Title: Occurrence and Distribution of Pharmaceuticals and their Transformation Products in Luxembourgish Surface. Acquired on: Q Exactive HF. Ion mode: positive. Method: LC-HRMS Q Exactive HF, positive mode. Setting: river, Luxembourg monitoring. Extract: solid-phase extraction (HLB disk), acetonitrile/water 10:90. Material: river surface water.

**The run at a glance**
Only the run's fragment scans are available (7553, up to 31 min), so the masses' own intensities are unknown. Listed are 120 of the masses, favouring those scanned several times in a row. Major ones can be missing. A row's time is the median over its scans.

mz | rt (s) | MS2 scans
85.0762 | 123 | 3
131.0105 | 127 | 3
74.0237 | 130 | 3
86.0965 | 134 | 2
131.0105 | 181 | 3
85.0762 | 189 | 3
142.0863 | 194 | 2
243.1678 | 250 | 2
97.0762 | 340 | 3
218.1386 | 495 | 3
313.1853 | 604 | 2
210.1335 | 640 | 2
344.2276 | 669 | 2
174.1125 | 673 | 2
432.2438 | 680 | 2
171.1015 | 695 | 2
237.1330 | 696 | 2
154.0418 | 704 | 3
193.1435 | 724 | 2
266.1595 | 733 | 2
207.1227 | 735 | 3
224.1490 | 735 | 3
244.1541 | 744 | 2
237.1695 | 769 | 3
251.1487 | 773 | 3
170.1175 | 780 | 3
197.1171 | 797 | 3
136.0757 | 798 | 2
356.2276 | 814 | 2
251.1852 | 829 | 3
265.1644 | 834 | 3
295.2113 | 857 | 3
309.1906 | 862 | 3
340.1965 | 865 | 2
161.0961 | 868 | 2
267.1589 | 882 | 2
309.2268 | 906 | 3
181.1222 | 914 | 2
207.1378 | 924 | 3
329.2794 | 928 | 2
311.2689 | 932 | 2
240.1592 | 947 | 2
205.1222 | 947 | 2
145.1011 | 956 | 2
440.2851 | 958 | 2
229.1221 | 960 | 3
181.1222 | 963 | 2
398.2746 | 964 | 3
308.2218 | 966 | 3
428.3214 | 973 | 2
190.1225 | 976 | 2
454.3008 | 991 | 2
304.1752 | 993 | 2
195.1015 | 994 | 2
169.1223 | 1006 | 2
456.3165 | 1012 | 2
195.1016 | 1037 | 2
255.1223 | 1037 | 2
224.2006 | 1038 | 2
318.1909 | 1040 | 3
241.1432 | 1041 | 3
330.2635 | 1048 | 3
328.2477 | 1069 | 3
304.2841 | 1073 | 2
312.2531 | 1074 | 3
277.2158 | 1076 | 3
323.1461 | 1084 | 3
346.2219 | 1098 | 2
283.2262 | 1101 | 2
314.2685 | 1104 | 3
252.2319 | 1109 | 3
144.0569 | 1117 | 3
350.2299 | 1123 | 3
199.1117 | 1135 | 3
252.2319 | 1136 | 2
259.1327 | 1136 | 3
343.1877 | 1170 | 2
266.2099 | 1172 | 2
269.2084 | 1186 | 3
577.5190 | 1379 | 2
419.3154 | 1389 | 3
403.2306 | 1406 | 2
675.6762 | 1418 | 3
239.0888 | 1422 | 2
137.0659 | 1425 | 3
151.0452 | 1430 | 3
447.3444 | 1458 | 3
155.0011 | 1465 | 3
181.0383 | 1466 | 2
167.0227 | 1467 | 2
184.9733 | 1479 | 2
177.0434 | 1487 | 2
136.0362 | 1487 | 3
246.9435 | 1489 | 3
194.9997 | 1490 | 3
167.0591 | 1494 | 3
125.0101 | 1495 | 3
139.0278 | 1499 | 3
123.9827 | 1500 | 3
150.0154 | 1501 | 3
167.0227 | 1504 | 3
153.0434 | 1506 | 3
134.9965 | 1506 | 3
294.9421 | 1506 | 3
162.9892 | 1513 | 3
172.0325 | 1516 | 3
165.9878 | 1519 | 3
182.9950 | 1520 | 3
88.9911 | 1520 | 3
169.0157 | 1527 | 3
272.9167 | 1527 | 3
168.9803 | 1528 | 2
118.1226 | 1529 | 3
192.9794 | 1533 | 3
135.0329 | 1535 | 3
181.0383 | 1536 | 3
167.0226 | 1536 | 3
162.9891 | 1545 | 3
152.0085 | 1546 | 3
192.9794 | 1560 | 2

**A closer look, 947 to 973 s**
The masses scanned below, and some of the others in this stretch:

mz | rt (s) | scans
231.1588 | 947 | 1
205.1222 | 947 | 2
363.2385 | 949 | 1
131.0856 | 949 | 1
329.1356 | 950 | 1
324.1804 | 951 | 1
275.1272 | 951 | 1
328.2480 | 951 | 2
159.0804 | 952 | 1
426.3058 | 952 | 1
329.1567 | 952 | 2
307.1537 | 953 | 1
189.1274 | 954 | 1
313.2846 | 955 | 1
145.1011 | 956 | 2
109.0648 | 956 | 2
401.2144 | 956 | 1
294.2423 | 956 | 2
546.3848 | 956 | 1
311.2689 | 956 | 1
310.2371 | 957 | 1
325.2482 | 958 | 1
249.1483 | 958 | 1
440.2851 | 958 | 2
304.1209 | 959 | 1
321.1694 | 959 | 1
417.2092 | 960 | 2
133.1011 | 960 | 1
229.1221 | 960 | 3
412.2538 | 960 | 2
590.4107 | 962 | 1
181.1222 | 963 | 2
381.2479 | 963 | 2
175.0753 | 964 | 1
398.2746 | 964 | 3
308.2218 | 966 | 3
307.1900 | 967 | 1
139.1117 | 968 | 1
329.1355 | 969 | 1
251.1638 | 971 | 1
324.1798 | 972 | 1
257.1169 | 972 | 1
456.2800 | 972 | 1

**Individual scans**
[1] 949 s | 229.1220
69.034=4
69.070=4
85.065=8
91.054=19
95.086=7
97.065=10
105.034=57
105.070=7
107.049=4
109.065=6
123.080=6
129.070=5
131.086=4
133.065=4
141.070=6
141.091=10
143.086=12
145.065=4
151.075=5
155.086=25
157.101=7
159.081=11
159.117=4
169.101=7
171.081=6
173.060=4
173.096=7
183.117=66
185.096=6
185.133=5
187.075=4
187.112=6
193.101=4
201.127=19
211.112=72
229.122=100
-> The ion is C15H17O2+. Confidence 1.00.
Assigned peaks:
69.034 C4H5O+
69.070 C5H9+
85.065 C5H9O+
91.054 C7H7+
95.086 C7H11+
97.065 C6H9O+
105.034 C7H5O+
105.070 C8H9+
107.049 C7H7O+
109.065 C7H9O+
123.080 C8H11O+
129.070 C10H9+
131.086 C10H11+
133.065 C9H9O+
141.070 C11H9+
141.091 C8H13O2+
143.086 C11H11+
145.065 C10H9O+
151.075 C9H11O2+
155.086 C12H11+
157.101 C12H13+
159.081 C11H11O+
159.117 C12H15+
169.101 C13H13+
171.081 C12H11O+
173.060 C11H9O2+
173.096 C12H13O+
183.117 C14H15+
185.096 C13H13O+
185.133 C14H17+
187.075 C12H11O2+
187.112 C13H15O+
193.101 C15H13+
201.127 C14H17O+
211.112 C15H15O+
229.122 C15H17O2+ (precursor)

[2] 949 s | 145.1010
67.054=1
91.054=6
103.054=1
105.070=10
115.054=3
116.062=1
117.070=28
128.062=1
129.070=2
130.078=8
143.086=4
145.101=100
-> The ion is C11H13+. Confidence 1.00.
Assigned peaks:
91.054 C7H7+
105.070 C8H9+
115.054 C9H7+
117.070 C9H9+
129.070 C10H9+
130.078 C10H10+•
145.101 C11H13+ (precursor)

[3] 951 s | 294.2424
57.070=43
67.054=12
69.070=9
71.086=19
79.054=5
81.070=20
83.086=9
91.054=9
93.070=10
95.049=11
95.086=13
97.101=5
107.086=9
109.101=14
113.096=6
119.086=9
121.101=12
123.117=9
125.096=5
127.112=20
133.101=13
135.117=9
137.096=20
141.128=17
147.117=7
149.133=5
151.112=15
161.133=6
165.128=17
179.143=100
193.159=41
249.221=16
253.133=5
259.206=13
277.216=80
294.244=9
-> The ion is C18H32NO2+. Confidence 1.00.
Assigned peaks:
57.070 C4H9+
67.054 C5H7+
69.070 C5H9+
71.086 C5H11+
79.054 C6H7+
81.070 C6H9+
83.086 C6H11+
91.054 C7H7+
93.070 C7H9+
95.049 C6H7O+
95.086 C7H11+
97.101 C7H13+
107.086 C8H11+
109.101 C8H13+
113.096 C7H13O+
119.086 C9H11+
121.101 C9H13+
123.117 C9H15+
125.096 C8H13O+
127.112 C8H15O+
133.101 C10H13+
135.117 C10H15+
137.096 C9H13O+
141.128 C9H17O+
147.117 C11H15+
149.133 C11H17+
151.112 C10H15O+
161.133 C12H17+
165.128 C11H17O+
179.143 C12H19O+
193.159 C13H21O+
249.221 C17H29O+
259.206 C18H27O+
277.216 C18H29O2+
294.244 C18H32NO2+ (precursor)

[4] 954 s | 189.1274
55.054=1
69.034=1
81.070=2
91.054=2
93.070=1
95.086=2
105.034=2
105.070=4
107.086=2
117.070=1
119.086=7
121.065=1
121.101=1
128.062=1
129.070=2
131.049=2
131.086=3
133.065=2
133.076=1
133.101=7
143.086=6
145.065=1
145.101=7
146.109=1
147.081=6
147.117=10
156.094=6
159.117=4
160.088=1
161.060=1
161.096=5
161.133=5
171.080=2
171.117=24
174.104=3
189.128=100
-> The ion is C13H17O+. Confidence 1.00.
Assigned peaks:
69.034 C4H5O+
81.070 C6H9+
91.054 C7H7+
93.070 C7H9+
95.086 C7H11+
105.034 C7H5O+
105.070 C8H9+
107.086 C8H11+
117.070 C9H9+
119.086 C9H11+
121.101 C9H13+
129.070 C10H9+
131.049 C9H7O+
131.086 C10H11+
133.065 C9H9O+
133.101 C10H13+
143.086 C11H11+
145.101 C11H13+
147.081 C10H11O+
147.117 C11H15+
156.094 C12H12+•
159.117 C12H15+
161.096 C11H13O+
161.133 C12H17+
171.117 C13H15+
174.104 C12H14O+•
189.128 C13H17O+ (precursor)

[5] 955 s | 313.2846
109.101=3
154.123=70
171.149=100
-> The ion is C18H37N2O2+. Confidence 0.96.
Assigned peaks:
154.123 C9H16NO+
171.149 C9H19N2O+

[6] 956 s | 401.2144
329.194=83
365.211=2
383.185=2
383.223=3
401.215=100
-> The ion is C18H34NaO8+. Confidence 0.96.
Assigned peaks:
329.194 C15H30NaO6+
401.215 C18H34NaO8+ (precursor)
Possible structures for C18H34O8 [M+Na]+ (probability):
CCCCCCC(=O)OCCOCCOCCOCCOCCC(=O)O, p=0.18
C=CC(=O)OCCOCCOCCOCCOCCOCCOC(C)C, p=0.05
C=CC(=O)OCCOCCOCCOCCOCCOCCOCCC, p=0.03
other, p=0.74

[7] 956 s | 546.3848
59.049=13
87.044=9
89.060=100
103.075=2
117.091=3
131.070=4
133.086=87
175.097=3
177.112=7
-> C25H56NO11+; most likely C25H52O11 as [M+NH4]+. No structure assigned. Confidence 0.96.
Assigned peaks:
59.049 C3H7O+
87.044 C4H7O2+
89.060 C4H9O2+
133.086 C6H13O3+
177.112 C8H17O4+
Possible structures for C25H52O11 [M+NH4]+ (probability):
CC(CO)OCC(C)OCC(C)OCC(C)OCC(C)OCCOCCOCCOCCOCCO (in silico), p=0.11
CC(O)COC(C)COC(C)COC(C)COC(C)COCCOCCOCCOCCOCCO (in silico), p=0.05
other, p=0.84

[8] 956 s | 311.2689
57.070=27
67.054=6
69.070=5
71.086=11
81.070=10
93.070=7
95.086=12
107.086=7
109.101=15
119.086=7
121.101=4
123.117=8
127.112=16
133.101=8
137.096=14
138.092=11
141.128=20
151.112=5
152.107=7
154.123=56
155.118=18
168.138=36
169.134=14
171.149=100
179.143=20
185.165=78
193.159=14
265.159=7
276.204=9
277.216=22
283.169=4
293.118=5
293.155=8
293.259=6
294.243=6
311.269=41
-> Ion formula probably C18H35N2O2+. Confidence 0.85.
Assigned peaks:
57.070 C4H9+
67.054 C5H7+
69.070 C5H9+
71.086 C5H11+
81.070 C6H9+
93.070 C7H9+
95.086 C7H11+
107.086 C8H11+
109.101 C8H13+
119.086 C9H11+
121.101 C9H13+
123.117 C9H15+
127.112 C8H15O+
133.101 C10H13+
137.096 C9H13O+
138.092 C8H12NO+
141.128 C9H17O+
151.112 C10H15O+
152.107 C9H14NO+
154.123 C9H16NO+
155.118 C8H15N2O+
168.138 C10H18NO+
169.134 C9H17N2O+
171.149 C9H19N2O+
179.143 C12H19O+
185.165 C10H21N2O+
193.159 C13H21O+
293.259 C18H33N2O+
294.243 C18H32NO2+
311.269 C18H35N2O2+ (precursor)

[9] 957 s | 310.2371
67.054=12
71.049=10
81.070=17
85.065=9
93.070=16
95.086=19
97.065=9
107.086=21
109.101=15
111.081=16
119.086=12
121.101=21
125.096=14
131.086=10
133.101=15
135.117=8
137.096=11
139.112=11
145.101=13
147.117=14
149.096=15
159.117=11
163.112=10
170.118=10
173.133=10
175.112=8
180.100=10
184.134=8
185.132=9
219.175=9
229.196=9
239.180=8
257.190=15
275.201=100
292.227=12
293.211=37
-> The ion is C18H32NO3+. Another ion of the same compound would help confirm this. Confidence 0.93.
Assigned peaks:
67.054 C5H7+
71.049 C4H7O+
81.070 C6H9+
85.065 C5H9O+
93.070 C7H9+
95.086 C7H11+
97.065 C6H9O+
107.086 C8H11+
109.101 C8H13+
111.081 C7H11O+
119.086 C9H11+
121.101 C9H13+
125.096 C8H13O+
131.086 C10H11+
133.101 C10H13+
135.117 C10H15+
137.096 C9H13O+
139.112 C9H15O+
145.101 C11H13+
147.117 C11H15+
149.096 C10H13O+
159.117 C12H15+
163.112 C11H15O+
170.118 C9H16NO2+
184.134 C10H18NO2+
219.175 C15H23O+
229.196 C17H25+
239.180 C18H23+
257.190 C18H25O+
275.201 C18H27O2+
292.227 C18H30NO2+
293.211 C18H29O3+

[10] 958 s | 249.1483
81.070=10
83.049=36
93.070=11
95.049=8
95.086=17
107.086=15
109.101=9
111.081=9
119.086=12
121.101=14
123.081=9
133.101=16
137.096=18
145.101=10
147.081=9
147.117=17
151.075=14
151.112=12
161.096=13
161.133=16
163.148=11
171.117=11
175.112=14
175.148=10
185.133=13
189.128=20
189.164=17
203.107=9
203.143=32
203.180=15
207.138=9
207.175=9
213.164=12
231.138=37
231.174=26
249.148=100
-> The ion is C15H21O3+. Confidence 1.00.
Assigned peaks:
81.070 C6H9+
83.049 C5H7O+
93.070 C7H9+
95.049 C6H7O+
95.086 C7H11+
107.086 C8H11+
109.101 C8H13+
111.081 C7H11O+
119.086 C9H11+
121.101 C9H13+
123.081 C8H11O+
133.101 C10H13+
137.096 C9H13O+
145.101 C11H13+
147.081 C10H11O+
147.117 C11H15+
151.075 C9H11O2+
151.112 C10H15O+
161.096 C11H13O+
161.133 C12H17+
163.148 C12H19+
171.117 C13H15+
175.112 C12H15O+
175.148 C13H19+
185.133 C14H17+
189.128 C13H17O+
203.107 C13H15O2+
203.143 C14H19O+
207.138 C13H19O2+
231.138 C15H19O2+
249.148 C15H21O3+ (precursor)

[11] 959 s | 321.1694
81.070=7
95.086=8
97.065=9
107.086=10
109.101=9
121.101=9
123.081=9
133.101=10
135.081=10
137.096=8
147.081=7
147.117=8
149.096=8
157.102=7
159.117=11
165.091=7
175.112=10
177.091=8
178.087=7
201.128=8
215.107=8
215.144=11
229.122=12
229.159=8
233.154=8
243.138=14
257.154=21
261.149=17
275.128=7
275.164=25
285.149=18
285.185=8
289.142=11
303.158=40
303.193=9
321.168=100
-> C18H25O5+; most likely C18H24O5 as [M+H]+. No structure assigned. Confidence 0.70.
Assigned peaks:
81.070 C6H9+
95.086 C7H11+
97.065 C6H9O+
107.086 C8H11+
109.101 C8H13+
121.101 C9H13+
123.081 C8H11O+
133.101 C10H13+
135.081 C9H11O+
137.096 C9H13O+
147.081 C10H11O+
147.117 C11H15+
149.096 C10H13O+
157.102 C12H13+
159.117 C12H15+
165.091 C10H13O2+
175.112 C12H15O+
177.091 C11H13O2+
201.128 C14H17O+
215.107 C14H15O2+
215.144 C15H19O+
229.122 C15H17O2+
229.159 C16H21O+
233.154 C15H21O2+
243.138 C16H19O2+
257.154 C17H21O2+
261.149 C16H21O3+
275.128 C16H19O4+
275.164 C17H23O3+
285.149 C18H21O3+
303.158 C18H23O4+
321.168 C18H25O5+ (precursor)

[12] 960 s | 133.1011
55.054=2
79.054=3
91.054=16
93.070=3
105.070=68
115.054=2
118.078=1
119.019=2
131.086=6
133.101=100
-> The ion is C10H13+. Confidence 1.00.
Assigned peaks:
79.054 C6H7+
91.054 C7H7+
93.070 C7H9+
105.070 C8H9+
133.101 C10H13+ (precursor)

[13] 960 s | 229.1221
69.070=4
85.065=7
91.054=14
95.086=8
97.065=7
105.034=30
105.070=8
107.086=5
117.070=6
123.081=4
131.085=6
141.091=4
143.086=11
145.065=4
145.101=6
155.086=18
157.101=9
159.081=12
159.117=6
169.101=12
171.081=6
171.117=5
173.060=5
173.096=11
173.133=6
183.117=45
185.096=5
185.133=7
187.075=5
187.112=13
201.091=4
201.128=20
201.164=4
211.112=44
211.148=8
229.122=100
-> The ion is C15H17O2+. Confidence 1.00.
Assigned peaks:
69.070 C5H9+
85.065 C5H9O+
91.054 C7H7+
95.086 C7H11+
97.065 C6H9O+
105.034 C7H5O+
105.070 C8H9+
107.086 C8H11+
117.070 C9H9+
123.081 C8H11O+
131.085 C10H11+
141.091 C8H13O2+
143.086 C11H11+
145.065 C10H9O+
145.101 C11H13+
155.086 C12H11+
157.101 C12H13+
159.081 C11H11O+
159.117 C12H15+
169.101 C13H13+
171.081 C12H11O+
171.117 C13H15+
173.060 C11H9O2+
173.096 C12H13O+
173.133 C13H17+
183.117 C14H15+
185.096 C13H13O+
185.133 C14H17+
187.075 C12H11O2+
187.112 C13H15O+
201.091 C13H13O2+
201.128 C14H17O+
211.112 C15H15O+
229.122 C15H17O2+ (precursor)

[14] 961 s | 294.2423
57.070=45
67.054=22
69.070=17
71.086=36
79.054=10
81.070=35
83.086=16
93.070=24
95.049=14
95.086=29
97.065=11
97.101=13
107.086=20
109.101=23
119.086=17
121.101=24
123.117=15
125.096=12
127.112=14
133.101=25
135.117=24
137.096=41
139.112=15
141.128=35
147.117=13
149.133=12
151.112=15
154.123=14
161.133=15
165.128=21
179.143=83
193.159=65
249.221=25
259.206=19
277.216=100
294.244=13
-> The ion is C18H32NO2+. Confidence 1.00.
Assigned peaks:
57.070 C4H9+
67.054 C5H7+
69.070 C5H9+
71.086 C5H11+
79.054 C6H7+
81.070 C6H9+
83.086 C6H11+
93.070 C7H9+
95.049 C6H7O+
95.086 C7H11+
97.065 C6H9O+
97.101 C7H13+
107.086 C8H11+
109.101 C8H13+
119.086 C9H11+
121.101 C9H13+
123.117 C9H15+
125.096 C8H13O+
127.112 C8H15O+
133.101 C10H13+
135.117 C10H15+
137.096 C9H13O+
139.112 C9H15O+
141.128 C9H17O+
147.117 C11H15+
149.133 C11H17+
151.112 C10H15O+
154.123 C9H16NO+
161.133 C12H17+
165.128 C11H17O+
179.143 C12H19O+
193.159 C13H21O+
249.221 C17H29O+
259.206 C18H27O+
277.216 C18H29O2+
294.244 C18H32NO2+ (precursor)

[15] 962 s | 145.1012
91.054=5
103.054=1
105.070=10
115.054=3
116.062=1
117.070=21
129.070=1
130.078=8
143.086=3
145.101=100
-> The ion is C11H13+. Confidence 1.00.
Assigned peaks:
91.054 C7H7+
103.054 C8H7+
105.070 C8H9+
115.054 C9H7+
117.070 C9H9+
129.070 C10H9+
130.078 C10H10+•
145.101 C11H13+ (precursor)

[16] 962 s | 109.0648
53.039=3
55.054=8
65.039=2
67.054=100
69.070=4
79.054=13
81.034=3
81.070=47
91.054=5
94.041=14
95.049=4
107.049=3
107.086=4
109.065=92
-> The ion is C7H9O+. Confidence 1.00.
Assigned peaks:
55.054 C4H7+
67.054 C5H7+
79.054 C6H7+
81.070 C6H9+
91.054 C7H7+
94.041 C6H6O+•
95.049 C6H7O+
109.065 C7H9O+ (precursor)

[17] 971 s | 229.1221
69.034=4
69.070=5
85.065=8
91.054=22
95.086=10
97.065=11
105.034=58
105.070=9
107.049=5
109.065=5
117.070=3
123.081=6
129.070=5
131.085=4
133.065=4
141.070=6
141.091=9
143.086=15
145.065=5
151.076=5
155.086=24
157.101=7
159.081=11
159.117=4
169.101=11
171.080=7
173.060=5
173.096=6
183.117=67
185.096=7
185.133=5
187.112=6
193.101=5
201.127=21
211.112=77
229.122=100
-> The ion is C15H17O2+. Confidence 1.00.
Assigned peaks:
69.034 C4H5O+
69.070 C5H9+
85.065 C5H9O+
91.054 C7H7+
95.086 C7H11+
97.065 C6H9O+
105.034 C7H5O+
105.070 C8H9+
107.049 C7H7O+
109.065 C7H9O+
117.070 C9H9+
123.081 C8H11O+
129.070 C10H9+
131.085 C10H11+
133.065 C9H9O+
141.070 C11H9+
141.091 C8H13O2+
143.086 C11H11+
145.065 C10H9O+
151.076 C9H11O2+
155.086 C12H11+
157.101 C12H13+
159.081 C11H11O+
159.117 C12H15+
169.101 C13H13+
171.080 C12H11O+
173.060 C11H9O2+
173.096 C12H13O+
183.117 C14H15+
185.096 C13H13O+
185.133 C14H17+
187.112 C13H15O+
193.101 C15H13+
201.127 C14H17O+
211.112 C15H15O+
229.122 C15H17O2+ (precursor)

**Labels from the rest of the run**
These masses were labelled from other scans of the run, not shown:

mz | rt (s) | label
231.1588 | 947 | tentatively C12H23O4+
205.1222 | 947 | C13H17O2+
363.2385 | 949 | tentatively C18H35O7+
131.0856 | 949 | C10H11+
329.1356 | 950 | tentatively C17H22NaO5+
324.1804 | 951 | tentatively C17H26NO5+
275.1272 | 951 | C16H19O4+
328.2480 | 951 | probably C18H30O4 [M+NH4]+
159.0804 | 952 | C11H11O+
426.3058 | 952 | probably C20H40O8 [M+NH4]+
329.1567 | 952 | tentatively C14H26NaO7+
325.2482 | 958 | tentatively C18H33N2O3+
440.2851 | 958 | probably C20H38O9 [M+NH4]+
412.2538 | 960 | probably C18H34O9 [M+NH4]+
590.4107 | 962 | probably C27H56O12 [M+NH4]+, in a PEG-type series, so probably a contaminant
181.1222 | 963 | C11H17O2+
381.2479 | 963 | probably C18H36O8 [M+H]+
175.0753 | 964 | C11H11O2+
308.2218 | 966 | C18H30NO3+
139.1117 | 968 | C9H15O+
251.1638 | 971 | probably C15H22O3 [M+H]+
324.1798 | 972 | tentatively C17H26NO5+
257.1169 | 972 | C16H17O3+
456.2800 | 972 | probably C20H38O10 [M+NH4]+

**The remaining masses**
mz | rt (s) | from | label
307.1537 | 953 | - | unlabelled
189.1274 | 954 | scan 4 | C13H17O+
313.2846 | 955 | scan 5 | C18H37N2O2+
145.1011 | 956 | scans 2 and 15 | C11H13+
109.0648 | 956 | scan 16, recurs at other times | C7H9O+ (perhaps background, or a peak's tail)
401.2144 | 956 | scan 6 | C18H34NaO8+
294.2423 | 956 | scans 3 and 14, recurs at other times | C18H32NO2+ (perhaps background, or a peak's tail)
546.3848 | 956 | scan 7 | probably C25H52O11 [M+NH4]+, in a PEG-type series, so probably a contaminant
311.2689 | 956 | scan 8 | tentatively C18H35N2O2+
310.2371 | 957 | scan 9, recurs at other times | probably C18H32NO3+ (perhaps background, or a peak's tail)
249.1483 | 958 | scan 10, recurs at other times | C15H21O3+ (perhaps background, or a peak's tail)
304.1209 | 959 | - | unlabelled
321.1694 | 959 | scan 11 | probably C18H24O5 [M+H]+
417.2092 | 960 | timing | probably [M+Na]+ of the molecule that gives 412.2538 (C18H34O9)
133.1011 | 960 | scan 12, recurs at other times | C10H13+ (perhaps background, or a peak's tail)
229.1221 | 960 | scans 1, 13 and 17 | C15H17O2+
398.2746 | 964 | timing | probably [M+NH4]+ of the molecule that gives 381.2479 (C18H36O8)
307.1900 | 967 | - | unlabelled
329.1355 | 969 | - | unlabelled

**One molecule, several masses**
- At 960 s, 2 masses probably come from one molecule, C18H34O9: 412.2538 [M+NH4]+ and 417.2092 [M+Na]+.
- At 963 s, 2 masses probably come from one molecule, C18H36O8: 381.2479 [M+H]+ and 398.2746 [M+NH4]+.